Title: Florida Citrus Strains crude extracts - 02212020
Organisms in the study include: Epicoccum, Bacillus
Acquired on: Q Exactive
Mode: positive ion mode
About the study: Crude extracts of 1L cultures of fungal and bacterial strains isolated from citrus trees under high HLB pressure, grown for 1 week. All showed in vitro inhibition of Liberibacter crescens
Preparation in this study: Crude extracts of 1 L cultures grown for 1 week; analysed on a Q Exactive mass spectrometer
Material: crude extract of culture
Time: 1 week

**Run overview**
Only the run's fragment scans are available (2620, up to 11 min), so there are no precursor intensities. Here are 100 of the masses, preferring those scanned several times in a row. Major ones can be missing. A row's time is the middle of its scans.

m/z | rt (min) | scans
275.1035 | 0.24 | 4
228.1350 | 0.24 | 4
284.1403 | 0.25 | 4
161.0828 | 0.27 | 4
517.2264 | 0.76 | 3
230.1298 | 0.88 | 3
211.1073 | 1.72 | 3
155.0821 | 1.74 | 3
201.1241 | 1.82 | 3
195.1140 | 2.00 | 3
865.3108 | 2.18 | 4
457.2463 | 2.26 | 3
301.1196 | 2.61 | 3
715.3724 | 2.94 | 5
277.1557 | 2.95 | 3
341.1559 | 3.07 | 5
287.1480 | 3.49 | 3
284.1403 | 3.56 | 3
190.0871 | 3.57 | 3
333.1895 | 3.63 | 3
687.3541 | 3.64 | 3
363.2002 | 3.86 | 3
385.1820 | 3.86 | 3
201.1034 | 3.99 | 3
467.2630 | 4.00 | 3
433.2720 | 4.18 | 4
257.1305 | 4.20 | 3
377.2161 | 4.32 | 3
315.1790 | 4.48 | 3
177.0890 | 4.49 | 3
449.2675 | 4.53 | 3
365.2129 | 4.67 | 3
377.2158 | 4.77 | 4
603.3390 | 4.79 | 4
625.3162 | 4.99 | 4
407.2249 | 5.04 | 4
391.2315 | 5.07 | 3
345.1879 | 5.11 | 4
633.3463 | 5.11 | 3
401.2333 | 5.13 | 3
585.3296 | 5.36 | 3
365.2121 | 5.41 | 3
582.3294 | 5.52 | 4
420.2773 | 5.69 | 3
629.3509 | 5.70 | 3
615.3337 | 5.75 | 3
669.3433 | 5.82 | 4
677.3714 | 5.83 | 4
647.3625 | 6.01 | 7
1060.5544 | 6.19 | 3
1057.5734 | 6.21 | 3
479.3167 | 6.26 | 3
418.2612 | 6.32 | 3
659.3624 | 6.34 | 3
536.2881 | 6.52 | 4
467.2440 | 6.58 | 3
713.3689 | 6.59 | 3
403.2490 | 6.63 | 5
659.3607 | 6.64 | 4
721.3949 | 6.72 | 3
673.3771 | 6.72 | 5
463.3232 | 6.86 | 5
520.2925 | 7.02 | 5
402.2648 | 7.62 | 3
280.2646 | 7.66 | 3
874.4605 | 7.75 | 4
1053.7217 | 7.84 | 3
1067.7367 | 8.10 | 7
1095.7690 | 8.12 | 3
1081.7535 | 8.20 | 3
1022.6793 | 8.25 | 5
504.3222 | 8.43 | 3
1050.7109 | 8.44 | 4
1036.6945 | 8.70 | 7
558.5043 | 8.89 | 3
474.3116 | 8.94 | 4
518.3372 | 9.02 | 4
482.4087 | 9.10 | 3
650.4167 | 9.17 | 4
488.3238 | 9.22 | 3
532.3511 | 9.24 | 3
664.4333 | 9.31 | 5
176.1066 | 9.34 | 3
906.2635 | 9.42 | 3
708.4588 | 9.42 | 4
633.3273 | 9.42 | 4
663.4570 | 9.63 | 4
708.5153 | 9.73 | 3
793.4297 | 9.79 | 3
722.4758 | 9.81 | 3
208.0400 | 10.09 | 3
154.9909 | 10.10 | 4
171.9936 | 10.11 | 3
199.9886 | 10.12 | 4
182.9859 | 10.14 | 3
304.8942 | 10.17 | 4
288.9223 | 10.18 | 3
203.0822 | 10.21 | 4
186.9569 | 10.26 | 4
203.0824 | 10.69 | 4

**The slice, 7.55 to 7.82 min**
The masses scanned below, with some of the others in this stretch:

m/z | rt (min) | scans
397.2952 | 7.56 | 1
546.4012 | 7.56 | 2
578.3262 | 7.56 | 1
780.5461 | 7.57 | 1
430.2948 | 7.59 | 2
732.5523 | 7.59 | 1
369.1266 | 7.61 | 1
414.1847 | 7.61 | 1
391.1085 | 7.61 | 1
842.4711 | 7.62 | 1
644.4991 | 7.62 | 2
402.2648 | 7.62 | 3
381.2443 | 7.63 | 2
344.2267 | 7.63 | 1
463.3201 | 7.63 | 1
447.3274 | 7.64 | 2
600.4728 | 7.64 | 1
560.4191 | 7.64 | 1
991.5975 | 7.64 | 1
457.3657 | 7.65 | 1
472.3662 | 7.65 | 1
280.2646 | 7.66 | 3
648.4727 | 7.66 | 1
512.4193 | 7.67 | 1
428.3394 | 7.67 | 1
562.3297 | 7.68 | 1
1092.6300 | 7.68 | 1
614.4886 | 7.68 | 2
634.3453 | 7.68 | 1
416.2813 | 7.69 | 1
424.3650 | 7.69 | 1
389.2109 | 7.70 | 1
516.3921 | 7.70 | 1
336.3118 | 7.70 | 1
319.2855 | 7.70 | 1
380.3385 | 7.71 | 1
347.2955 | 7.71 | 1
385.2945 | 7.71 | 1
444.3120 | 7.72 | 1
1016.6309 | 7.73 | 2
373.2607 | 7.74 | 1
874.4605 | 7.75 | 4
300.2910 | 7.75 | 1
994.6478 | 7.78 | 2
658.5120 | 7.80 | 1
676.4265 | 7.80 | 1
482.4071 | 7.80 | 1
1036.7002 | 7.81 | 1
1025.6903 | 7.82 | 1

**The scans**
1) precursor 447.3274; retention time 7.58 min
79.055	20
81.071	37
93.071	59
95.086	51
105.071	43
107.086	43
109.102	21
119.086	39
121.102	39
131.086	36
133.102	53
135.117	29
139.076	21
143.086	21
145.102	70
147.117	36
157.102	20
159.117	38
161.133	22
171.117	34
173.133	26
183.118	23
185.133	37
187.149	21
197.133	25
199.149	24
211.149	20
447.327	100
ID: The ion is best explained as C31H43O2+.
Assigned peaks:
  79.055 = C6H7+
  81.071 = C6H9+
  93.071 = C7H9+
  95.086 = C7H11+
  105.071 = C8H9+
  107.086 = C8H11+
  109.102 = C8H13+
  119.086 = C9H11+
  121.102 = C9H13+
  131.086 = C10H11+
  133.102 = C10H13+
  135.117 = C10H15+
  139.076 = C8H11O2+
  143.086 = C11H11+
  145.102 = C11H13+
  147.117 = C11H15+
  157.102 = C12H13+
  159.117 = C12H15+
  161.133 = C12H17+
  171.117 = C13H15+
  173.133 = C13H17+
  183.118 = C14H15+
  185.133 = C14H17+
  187.149 = C14H19+
  197.133 = C15H17+
  199.149 = C15H19+
  211.149 = C16H19+
  447.327 = C31H43O2+ precursor

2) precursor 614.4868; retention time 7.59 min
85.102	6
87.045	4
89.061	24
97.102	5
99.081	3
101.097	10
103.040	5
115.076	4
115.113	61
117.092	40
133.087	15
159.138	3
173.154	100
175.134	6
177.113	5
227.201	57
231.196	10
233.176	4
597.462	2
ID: C31H68NO10+; most likely C31H64O10 as [M+NH4]+. No structure assigned. (p = 0.97). Likely class: Organooxygen compounds.
Assigned peaks:
  85.102 = C6H13+
  89.061 = C4H9O2+
  97.102 = C7H13+
  101.097 = C6H13O+
  103.040 = C4H7O3+
  115.113 = C7H15O+
  117.092 = C6H13O2+
  133.087 = C6H13O3+
  173.154 = C10H21O2+
  175.134 = C9H19O3+
  177.113 = C8H17O4+
  227.201 = C14H27O2+
  231.196 = C13H27O3+
Ranked candidates for C31H64O10 [M+NH4]+:
  CCCCOCC(C)OCC(C)OCC(C)OCC(C)OCC(C)OCC(C)OCC(C)OCC(C)OCC(C)O (43%)
  CCCCOC(C)COC(C)COC(C)COC(C)COC(C)COC(C)COC(C)COC(C)COC(C)CO (14%)
  something else (43%)

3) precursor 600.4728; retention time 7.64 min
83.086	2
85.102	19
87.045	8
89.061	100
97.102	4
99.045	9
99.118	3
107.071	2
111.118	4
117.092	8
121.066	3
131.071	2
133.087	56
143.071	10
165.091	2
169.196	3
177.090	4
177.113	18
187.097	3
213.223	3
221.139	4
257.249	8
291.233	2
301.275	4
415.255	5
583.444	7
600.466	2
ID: C30H66NO10+; most likely C30H62O10 as [M+NH4]+. No structure assigned. (p = 0.95). Likely class: Organooxygen compounds.
Assigned peaks:
  85.102 = C6H13+
  87.045 = C4H7O2+
  89.061 = C4H9O2+
  97.102 = C7H13+
  99.045 = C5H7O2+
  117.092 = C6H13O2+
  133.087 = C6H13O3+
  143.071 = C7H11O3+
  177.113 = C8H17O4+
  257.249 = C16H33O2+
  301.275 = C18H37O3+
  415.255 = C18H39O10+
  583.444 = C30H63O10+
  600.466 = C30H66NO10+ precursor
Ranked candidates for C30H62O10 [M+NH4]+:
  CCCCCCCCCCOCC(C)OCC(C)OCCOCCOCCOCCOCCOCCOCCO (51%)
  Polidocanol, CCCCCCCCCCCCOCCOCCOCCOCCOCCOCCOCCOCCOCCO (3%)
  something else (46%)

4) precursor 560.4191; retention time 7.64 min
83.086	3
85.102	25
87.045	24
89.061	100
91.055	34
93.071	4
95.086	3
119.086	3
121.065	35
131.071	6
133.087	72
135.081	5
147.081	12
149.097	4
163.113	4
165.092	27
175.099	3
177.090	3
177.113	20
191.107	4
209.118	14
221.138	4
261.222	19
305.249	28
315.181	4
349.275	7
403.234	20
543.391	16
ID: C30H58NO8+; most likely C30H54O8 as [M+NH4]+. No structure assigned. (p = 0.99).
Assigned peaks:
  85.102 = C6H13+
  87.045 = C4H7O2+
  91.055 = C7H7+
  93.071 = C7H9+
  121.065 = C8H9O+
  131.071 = C6H11O3+
  135.081 = C9H11O+
  147.081 = C10H11O+
  149.097 = C10H13O+
  163.113 = C11H15O+
  165.092 = C10H13O2+
  209.118 = C12H17O3+
  261.222 = C18H29O+
  305.249 = C20H33O2+
  315.181 = C16H27O6+
  403.234 = C20H35O8+
  543.391 = C30H55O8+

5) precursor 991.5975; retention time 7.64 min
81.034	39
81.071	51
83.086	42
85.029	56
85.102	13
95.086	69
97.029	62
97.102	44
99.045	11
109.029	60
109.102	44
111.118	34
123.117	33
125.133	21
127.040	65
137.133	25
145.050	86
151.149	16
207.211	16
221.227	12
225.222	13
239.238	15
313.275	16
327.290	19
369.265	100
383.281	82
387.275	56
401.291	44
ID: Fragments with one fitting formula: 151.149 C11H19+, 137.133 C10H17+, 127.040 C6H7O3+, 125.133 C9H17+, 123.117 C9H15+, 111.118 C8H15+, 109.102 C8H13+, 109.029 C6H5O2+, 99.045 C5H7O2+, 97.102 C7H13+, 97.029 C5H5O2+, 95.086 C7H11+, 85.102 C6H13+, 85.029 C4H5O2+, 83.086 C6H11+, 81.071 C6H9+, 81.034 C5H5O+.

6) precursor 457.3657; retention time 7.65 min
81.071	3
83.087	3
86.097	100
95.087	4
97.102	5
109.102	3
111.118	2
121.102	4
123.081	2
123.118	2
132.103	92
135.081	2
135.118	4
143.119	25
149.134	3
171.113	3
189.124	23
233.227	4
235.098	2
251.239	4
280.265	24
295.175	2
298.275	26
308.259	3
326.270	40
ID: C25H49N2O5+; most likely C25H48N2O5 as [M+H]+. No structure assigned. (p = 0.79). Likely class: Carboxylic acids and derivatives.
Assigned peaks:
  86.097 = C5H12N+
  95.087 = C7H11+
  97.102 = C7H13+
  132.103 = C6H14NO2+
  143.119 = C7H15N2O+
  189.124 = C8H17N2O3+
  233.227 = C17H29+
  251.239 = C17H31O+
  280.265 = C18H34NO+
  298.275 = C18H36NO2+
  326.270 = C19H36NO3+

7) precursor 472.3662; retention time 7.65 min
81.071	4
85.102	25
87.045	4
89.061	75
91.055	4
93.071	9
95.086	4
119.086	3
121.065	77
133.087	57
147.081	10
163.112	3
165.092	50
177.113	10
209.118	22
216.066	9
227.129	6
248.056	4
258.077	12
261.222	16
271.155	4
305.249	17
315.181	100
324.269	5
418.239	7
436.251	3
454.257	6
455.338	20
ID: C26H50NO6+; most likely C26H46O6 as [M+NH4]+. No structure assigned. (p = 0.97). Likely class: Benzene and substituted derivatives.
Assigned peaks:
  81.071 = C6H9+
  85.102 = C6H13+
  87.045 = C4H7O2+
  93.071 = C7H9+
  121.065 = C8H9O+
  147.081 = C10H11O+
  165.092 = C10H13O2+
  209.118 = C12H17O3+
  227.129 = C12H19O4+
  271.155 = C14H23O5+
  315.181 = C16H27O6+
  324.269 = C23H34N+
  455.338 = C26H47O6+
Ranked candidates for C26H46O6 [M+NH4]+:
  CCCCCCCC(C)(C)c1ccc(OCCOCCOCCOCCOCCO)cc1 (in silico) (7%)
  CCCCCCCCCCc1ccc(OCCOCCOCCOCCOCCO)cc1 (in silico) (6%)
  something else (87%)

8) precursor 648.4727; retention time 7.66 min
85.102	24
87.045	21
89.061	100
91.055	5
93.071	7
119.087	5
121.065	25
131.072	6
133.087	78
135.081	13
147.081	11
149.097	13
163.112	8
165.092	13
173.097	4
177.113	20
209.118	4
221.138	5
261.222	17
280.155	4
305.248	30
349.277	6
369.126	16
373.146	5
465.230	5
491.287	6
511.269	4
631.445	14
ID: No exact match. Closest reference: Nonoxynol-9, CCCCCCCCCc1ccc(OCCOCCOCCOCCOCCOCCOCCOCCOCCO)cc1 ([M+NH4]+ 634.4525), shifted by +14.0157 (+CH2). (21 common, 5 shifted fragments) So [M+NH4]+ of C34H62O10. Probably one more CH2 (methylated form or homolog); the site is not known. The link is tentative.
Assigned peaks:
  85.102 = C6H13+
  87.045 = C4H7O2+
  91.055 = C7H7+
  93.071 = C7H9+
  119.087 = C9H11+
  121.065 = C8H9O+
  131.072 = C6H11O3+
  135.081 = C9H11O+
  147.081 = C10H11O+
  149.097 = C10H13O+
  163.112 = C11H15O+
  165.092 = C10H13O2+
  209.118 = C12H17O3+
  261.222 = C18H29O+
  305.248 = C20H33O2+
  349.277 = C22H37O3+
  491.287 = C24H43O10+
  631.445 = C34H63O10+

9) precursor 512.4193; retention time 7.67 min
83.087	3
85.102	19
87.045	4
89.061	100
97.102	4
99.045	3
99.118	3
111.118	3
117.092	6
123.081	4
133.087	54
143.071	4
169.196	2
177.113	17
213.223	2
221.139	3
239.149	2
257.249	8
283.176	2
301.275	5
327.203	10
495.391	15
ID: C26H58NO8+; most likely C26H54O8 as [M+NH4]+. No structure assigned. (p = 0.99). Likely class: Organooxygen compounds.
Assigned peaks:
  85.102 = C6H13+
  87.045 = C4H7O2+
  89.061 = C4H9O2+
  97.102 = C7H13+
  117.092 = C6H13O2+
  133.087 = C6H13O3+
  143.071 = C7H11O3+
  177.113 = C8H17O4+
  257.249 = C16H33O2+
  327.203 = C14H31O8+
  495.391 = C26H55O8+

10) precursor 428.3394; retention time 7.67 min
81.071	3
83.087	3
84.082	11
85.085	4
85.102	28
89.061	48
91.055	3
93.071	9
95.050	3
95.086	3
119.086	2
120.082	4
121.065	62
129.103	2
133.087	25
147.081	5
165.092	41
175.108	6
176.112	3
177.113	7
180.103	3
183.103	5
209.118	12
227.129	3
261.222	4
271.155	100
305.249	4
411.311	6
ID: The ion is C24H46NO5+. (p = 1.00).
Assigned peaks:
  85.102 = C6H13+
  93.071 = C7H9+
  121.065 = C8H9O+
  147.081 = C10H11O+
  165.092 = C10H13O2+
  183.103 = C10H15O3+
  209.118 = C12H17O3+
  271.155 = C14H23O5+
  411.311 = C24H43O5+

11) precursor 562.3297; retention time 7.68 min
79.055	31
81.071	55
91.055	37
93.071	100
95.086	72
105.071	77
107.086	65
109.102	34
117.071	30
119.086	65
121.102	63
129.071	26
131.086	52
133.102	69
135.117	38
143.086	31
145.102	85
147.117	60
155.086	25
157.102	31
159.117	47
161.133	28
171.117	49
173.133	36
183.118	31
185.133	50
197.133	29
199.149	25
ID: Fragments with one fitting formula: 173.133 C13H17+, 171.117 C13H15+, 161.133 C12H17+, 159.117 C12H15+, 157.102 C12H13+, 155.086 C12H11+, 147.117 C11H15+, 145.102 C11H13+, 143.086 C11H11+, 135.117 C10H15+, 133.102 C10H13+, 131.086 C10H11+, 129.071 C10H9+, 121.102 C9H13+, 119.086 C9H11+, 117.071 C9H9+, 109.102 C8H13+, 107.086 C8H11+, 105.071 C8H9+, 95.086 C7H11+, 93.071 C7H9+, 91.055 C7H7+, 81.071 C6H9+, 79.055 C6H7+.

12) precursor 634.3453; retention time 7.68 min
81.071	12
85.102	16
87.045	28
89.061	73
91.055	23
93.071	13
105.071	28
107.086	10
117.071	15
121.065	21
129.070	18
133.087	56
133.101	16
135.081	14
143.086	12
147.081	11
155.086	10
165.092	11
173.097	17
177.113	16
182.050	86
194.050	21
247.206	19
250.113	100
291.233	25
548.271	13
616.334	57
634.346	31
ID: Neutral losses: H2O to 616.334. Fragments with one fitting formula: 155.086 C12H11+, 143.086 C11H11+, 135.081 C9H11O+, 133.101 C10H13+, 133.087 C6H13O3+, 129.070 C10H9+, 121.065 C8H9O+, 117.071 C9H9+, 107.086 C8H11+, 105.071 C8H9+, 93.071 C7H9+, 91.055 C7H7+, 89.061 C4H9O2+, 87.045 C4H7O2+, 85.102 C6H13+, 81.071 C6H9+.

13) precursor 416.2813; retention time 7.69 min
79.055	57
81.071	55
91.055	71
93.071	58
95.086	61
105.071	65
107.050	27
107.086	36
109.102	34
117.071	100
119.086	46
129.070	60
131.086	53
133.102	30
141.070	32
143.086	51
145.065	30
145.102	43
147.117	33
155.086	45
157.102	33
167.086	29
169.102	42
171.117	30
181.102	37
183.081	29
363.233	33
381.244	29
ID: C25H38NO4+; most likely C25H34O4 as [M+NH4]+. No structure assigned. (p = 0.91).
Assigned peaks:
  79.055 = C6H7+
  81.071 = C6H9+
  91.055 = C7H7+
  93.071 = C7H9+
  95.086 = C7H11+
  105.071 = C8H9+
  107.050 = C7H7O+
  107.086 = C8H11+
  109.102 = C8H13+
  117.071 = C9H9+
  119.086 = C9H11+
  129.070 = C10H9+
  131.086 = C10H11+
  133.102 = C10H13+
  141.070 = C11H9+
  143.086 = C11H11+
  145.065 = C10H9O+
  145.102 = C11H13+
  147.117 = C11H15+
  155.086 = C12H11+
  157.102 = C12H13+
  167.086 = C13H11+
  169.102 = C13H13+
  171.117 = C13H15+
  181.102 = C14H13+
  183.081 = C13H11O+
  363.233 = C25H31O2+
  381.244 = C25H33O3+

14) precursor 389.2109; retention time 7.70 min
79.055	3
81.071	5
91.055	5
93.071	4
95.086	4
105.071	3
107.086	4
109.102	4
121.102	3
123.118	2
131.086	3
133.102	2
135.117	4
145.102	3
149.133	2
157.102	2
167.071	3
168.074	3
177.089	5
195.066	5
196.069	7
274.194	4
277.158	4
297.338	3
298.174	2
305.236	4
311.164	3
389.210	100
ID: The ion is C24H30NaO3+. This ion alone may not settle the call. (p = 0.95).
Assigned peaks:
  79.055 = C6H7+
  81.071 = C6H9+
  91.055 = C7H7+
  93.071 = C7H9+
  95.086 = C7H11+
  105.071 = C8H9+
  107.086 = C8H11+
  109.102 = C8H13+
  121.102 = C9H13+
  123.118 = C9H15+
  131.086 = C10H11+
  133.102 = C10H13+
  135.117 = C10H15+
  145.102 = C11H13+
  149.133 = C11H17+
  157.102 = C12H13+
  167.071 = C9H11O3+
  177.089 = C9H14NaO2+
  274.194 = C18H26O2+•
  277.158 = C18H22NaO+
  298.174 = C23H22+•
  311.164 = C18H24NaO3+
  389.210 = C24H30NaO3+ precursor

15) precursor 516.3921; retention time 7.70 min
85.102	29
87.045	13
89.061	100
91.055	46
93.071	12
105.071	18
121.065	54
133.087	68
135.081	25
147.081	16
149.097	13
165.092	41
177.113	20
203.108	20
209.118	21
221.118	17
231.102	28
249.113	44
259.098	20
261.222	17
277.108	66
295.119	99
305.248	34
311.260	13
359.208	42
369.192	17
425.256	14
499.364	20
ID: Best ion formula, uncertain: C28H54NO7+. (p = 0.80).
Assigned peaks:
  85.102 = C6H13+
  87.045 = C4H7O2+
  91.055 = C7H7+
  93.071 = C7H9+
  105.071 = C8H9+
  121.065 = C8H9O+
  135.081 = C9H11O+
  147.081 = C10H11O+
  149.097 = C10H13O+
  165.092 = C10H13O2+
  203.108 = C13H15O2+
  209.118 = C12H17O3+
  221.118 = C13H17O3+
  231.102 = C14H15O3+
  249.113 = C14H17O4+
  261.222 = C18H29O+
  311.260 = C19H35O3+
  359.208 = C18H31O7+
  499.364 = C28H51O7+

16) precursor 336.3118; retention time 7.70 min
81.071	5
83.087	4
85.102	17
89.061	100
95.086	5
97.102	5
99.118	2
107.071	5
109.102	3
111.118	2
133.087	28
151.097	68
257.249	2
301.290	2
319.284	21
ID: Likely Triethylene Glycol Monododecyl Ether, CCCCCCCCCCCCOCCOCCOCCO or a close isomer (C18H38O4, [M+NH4]+). (p = 0.72). Likely class: Organooxygen compounds.
Assigned peaks:
  81.071 = C6H9+
  83.087 = C6H11+
  85.102 = C6H13+
  95.086 = C7H11+
  97.102 = C7H13+
  107.071 = C4H11O3+
  151.097 = C6H15O4+

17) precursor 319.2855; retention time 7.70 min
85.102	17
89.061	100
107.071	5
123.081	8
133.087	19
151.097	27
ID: Appears at about the same time as scan 16, and together they fit one molecule, C18H38O4, as [M+NH4]+ there and [M+H]+ here. Level 3: C18H38O4 | [M+H]+ | Triethylene Glycol Monododecyl Ether or isomer | CCCCCCCCCCCCOCCOCCOCCO The spectrum does not place double bonds or branches.
Assigned peaks:
  85.102 = C6H13+
  107.071 = C4H11O3+
  151.097 = C6H15O4+

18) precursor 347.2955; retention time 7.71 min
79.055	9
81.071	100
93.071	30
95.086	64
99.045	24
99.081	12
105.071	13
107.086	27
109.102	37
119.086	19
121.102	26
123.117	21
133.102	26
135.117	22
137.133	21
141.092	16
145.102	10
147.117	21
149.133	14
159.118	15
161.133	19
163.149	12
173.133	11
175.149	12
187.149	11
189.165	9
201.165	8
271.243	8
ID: Best ion formula, uncertain: C23H39O2+. This ion alone may not settle the call. (p = 0.62).
Assigned peaks:
  79.055 = C6H7+
  81.071 = C6H9+
  93.071 = C7H9+
  95.086 = C7H11+
  99.045 = C5H7O2+
  99.081 = C6H11O+
  105.071 = C8H9+
  107.086 = C8H11+
  109.102 = C8H13+
  119.086 = C9H11+
  121.102 = C9H13+
  123.117 = C9H15+
  133.102 = C10H13+
  135.117 = C10H15+
  137.133 = C10H17+
  141.092 = C8H13O2+
  145.102 = C11H13+
  147.117 = C11H15+
  149.133 = C11H17+
  159.118 = C12H15+
  161.133 = C12H17+
  163.149 = C12H19+
  173.133 = C13H17+
  175.149 = C13H19+
  187.149 = C14H19+
  189.165 = C14H21+
  201.165 = C15H21+
  271.243 = C20H31+

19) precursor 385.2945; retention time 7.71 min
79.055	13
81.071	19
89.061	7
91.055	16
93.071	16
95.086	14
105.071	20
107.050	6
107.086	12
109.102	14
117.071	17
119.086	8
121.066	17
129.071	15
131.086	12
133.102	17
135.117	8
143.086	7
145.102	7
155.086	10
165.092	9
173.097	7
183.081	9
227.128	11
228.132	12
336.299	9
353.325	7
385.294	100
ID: Tentatively 3,6,9,12-Tetraoxatetracosan-1-ol, CCCCCCCCCCCCOCCOCCOCCOCCO or a related isomer (C20H42O5, [M+Na]+). This ion alone may not settle the call. (p = 0.66).
Assigned peaks:
  79.055 = C6H7+
  81.071 = C6H9+
  91.055 = C7H7+
  93.071 = C7H9+
  95.086 = C7H11+
  105.071 = C8H9+
  107.050 = C7H7O+
  107.086 = C8H11+
  109.102 = C8H13+
  117.071 = C9H9+
  119.086 = C9H11+
  121.066 = C8H9O+
  131.086 = C10H11+
  133.102 = C10H13+
  135.117 = C10H15+
  145.102 = C11H13+
  385.294 = C20H42NaO5+ precursor

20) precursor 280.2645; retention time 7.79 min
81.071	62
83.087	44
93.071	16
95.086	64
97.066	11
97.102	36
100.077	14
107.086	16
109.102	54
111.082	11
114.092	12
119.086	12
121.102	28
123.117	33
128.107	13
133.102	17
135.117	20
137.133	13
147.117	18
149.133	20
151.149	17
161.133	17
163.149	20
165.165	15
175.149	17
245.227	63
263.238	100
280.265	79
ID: Probably FA 18:2 amide, C18H33NO, as [M+H]+. (p = 0.74).
Assigned peaks:
  81.071 = C6H9+
  83.087 = C6H11+
  93.071 = C7H9+
  95.086 = C7H11+
  97.066 = C6H9O+
  97.102 = C7H13+
  100.077 = C5H10NO+
  107.086 = C8H11+
  109.102 = C8H13+
  111.082 = C7H11O+
  114.092 = C6H12NO+
  119.086 = C9H11+
  121.102 = C9H13+
  123.117 = C9H15+
  128.107 = C7H14NO+
  133.102 = C10H13+
  135.117 = C10H15+
  137.133 = C10H17+
  147.117 = C11H15+
  149.133 = C11H17+
  151.149 = C11H19+
  163.149 = C12H19+
  165.165 = C12H21+
  245.227 = C18H29+
  263.238 = C18H31O+
  280.265 = C18H34NO+ precursor

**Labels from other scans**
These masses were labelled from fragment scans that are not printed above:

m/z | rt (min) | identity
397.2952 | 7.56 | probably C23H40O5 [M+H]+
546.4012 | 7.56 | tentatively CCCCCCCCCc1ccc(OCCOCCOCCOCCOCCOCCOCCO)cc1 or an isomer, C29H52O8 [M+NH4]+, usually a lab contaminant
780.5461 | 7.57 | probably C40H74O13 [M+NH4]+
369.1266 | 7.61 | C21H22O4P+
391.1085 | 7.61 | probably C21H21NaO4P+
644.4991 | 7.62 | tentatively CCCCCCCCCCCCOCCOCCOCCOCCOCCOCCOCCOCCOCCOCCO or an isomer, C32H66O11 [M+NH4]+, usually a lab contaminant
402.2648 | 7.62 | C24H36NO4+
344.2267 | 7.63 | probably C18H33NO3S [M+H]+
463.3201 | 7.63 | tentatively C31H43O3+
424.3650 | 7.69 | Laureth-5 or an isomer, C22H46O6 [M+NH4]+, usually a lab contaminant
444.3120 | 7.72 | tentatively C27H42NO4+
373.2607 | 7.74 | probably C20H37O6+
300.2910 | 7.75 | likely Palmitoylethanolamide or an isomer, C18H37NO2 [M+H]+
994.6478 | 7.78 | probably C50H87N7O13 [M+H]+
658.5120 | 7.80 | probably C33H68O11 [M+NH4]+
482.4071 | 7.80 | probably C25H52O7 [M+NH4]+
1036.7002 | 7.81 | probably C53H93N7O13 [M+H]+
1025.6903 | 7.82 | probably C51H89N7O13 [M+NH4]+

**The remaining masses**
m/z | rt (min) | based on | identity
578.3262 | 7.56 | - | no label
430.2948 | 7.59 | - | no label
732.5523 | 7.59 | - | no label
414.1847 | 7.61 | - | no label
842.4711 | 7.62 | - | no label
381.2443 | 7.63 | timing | probably [M+H-H2O]+ of the molecule that gives 416.2813 (C25H34O4)
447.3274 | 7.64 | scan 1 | C31H43O2+
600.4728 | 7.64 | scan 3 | probably C30H62O10 [M+NH4]+, in a PEG-type series, so probably a contaminant
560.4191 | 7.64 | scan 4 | probably C30H54O8 [M+NH4]+, in a PEG-type series, so probably a contaminant
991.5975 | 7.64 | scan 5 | no label
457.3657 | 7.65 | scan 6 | probably C25H48N2O5 [M+H]+
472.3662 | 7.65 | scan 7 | probably C26H46O6 [M+NH4]+, in a PEG-type series, so probably a contaminant
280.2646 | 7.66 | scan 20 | likely FA 18:2 amide, C18H33NO [M+H]+
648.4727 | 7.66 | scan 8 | probably C34H62O10 [M+NH4]+, in a PEG-type series, so probably a contaminant
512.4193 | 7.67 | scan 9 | probably C26H54O8 [M+NH4]+, in a PEG-type series, so probably a contaminant
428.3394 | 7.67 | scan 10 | C24H46NO5+, in a PEG-type series, so probably a contaminant
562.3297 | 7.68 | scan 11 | no label
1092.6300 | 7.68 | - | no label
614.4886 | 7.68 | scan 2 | probably C31H64O10 [M+NH4]+
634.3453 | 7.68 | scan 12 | no label
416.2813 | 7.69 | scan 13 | probably C25H34O4 [M+NH4]+
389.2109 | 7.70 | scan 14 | probably C24H30NaO3+
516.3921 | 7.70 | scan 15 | tentatively C28H54NO7+, in a PEG-type series, so probably a contaminant
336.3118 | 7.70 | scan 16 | likely Triethylene Glycol Monododecyl Ether or an isomer, C18H38O4 [M+NH4]+, usually a lab contaminant
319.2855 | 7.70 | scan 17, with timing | probably [M+H]+ of the molecule that gives 336.3118 (likely Triethylene Glycol Monododecyl Ether or an isomer), usually a lab contaminant
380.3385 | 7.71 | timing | probably [M+NH4]+ of the molecule that gives 385.2945 (tentatively 3,6,9,12-Tetraoxatetracosan-1-ol or an isomer), usually a lab contaminant
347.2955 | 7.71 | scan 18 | tentatively C23H39O2+
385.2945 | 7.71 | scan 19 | tentatively 3,6,9,12-Tetraoxatetracosan-1-ol or an isomer, C20H42O5 [M+Na]+, usually a lab contaminant
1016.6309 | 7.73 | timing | probably [M+Na]+ of the molecule that gives 994.6478 (C50H87N7O13)
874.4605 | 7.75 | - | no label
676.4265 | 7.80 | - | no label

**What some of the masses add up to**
- At 7.69 min, 2 masses probably come from one molecule, C25H34O4: 416.2813 [M+NH4]+ and 381.2443 [M+H-H2O]+.
- At 7.70 min, 2 masses probably come from one molecule, likely Triethylene Glycol Monododecyl Ether or an isomer (C18H38O4), usually a lab contaminant: 336.3118 [M+NH4]+ and 319.2855 [M+H]+.
- At 7.71 min, 2 masses probably come from one molecule, tentatively 3,6,9,12-Tetraoxatetracosan-1-ol or an isomer (C20H42O5), usually a lab contaminant: 385.2945 [M+Na]+ and 380.3385 [M+NH4]+.
- At 7.78 min, 2 masses probably come from one molecule, C50H87N7O13: 994.6478 [M+H]+ and 1016.6309 [M+Na]+.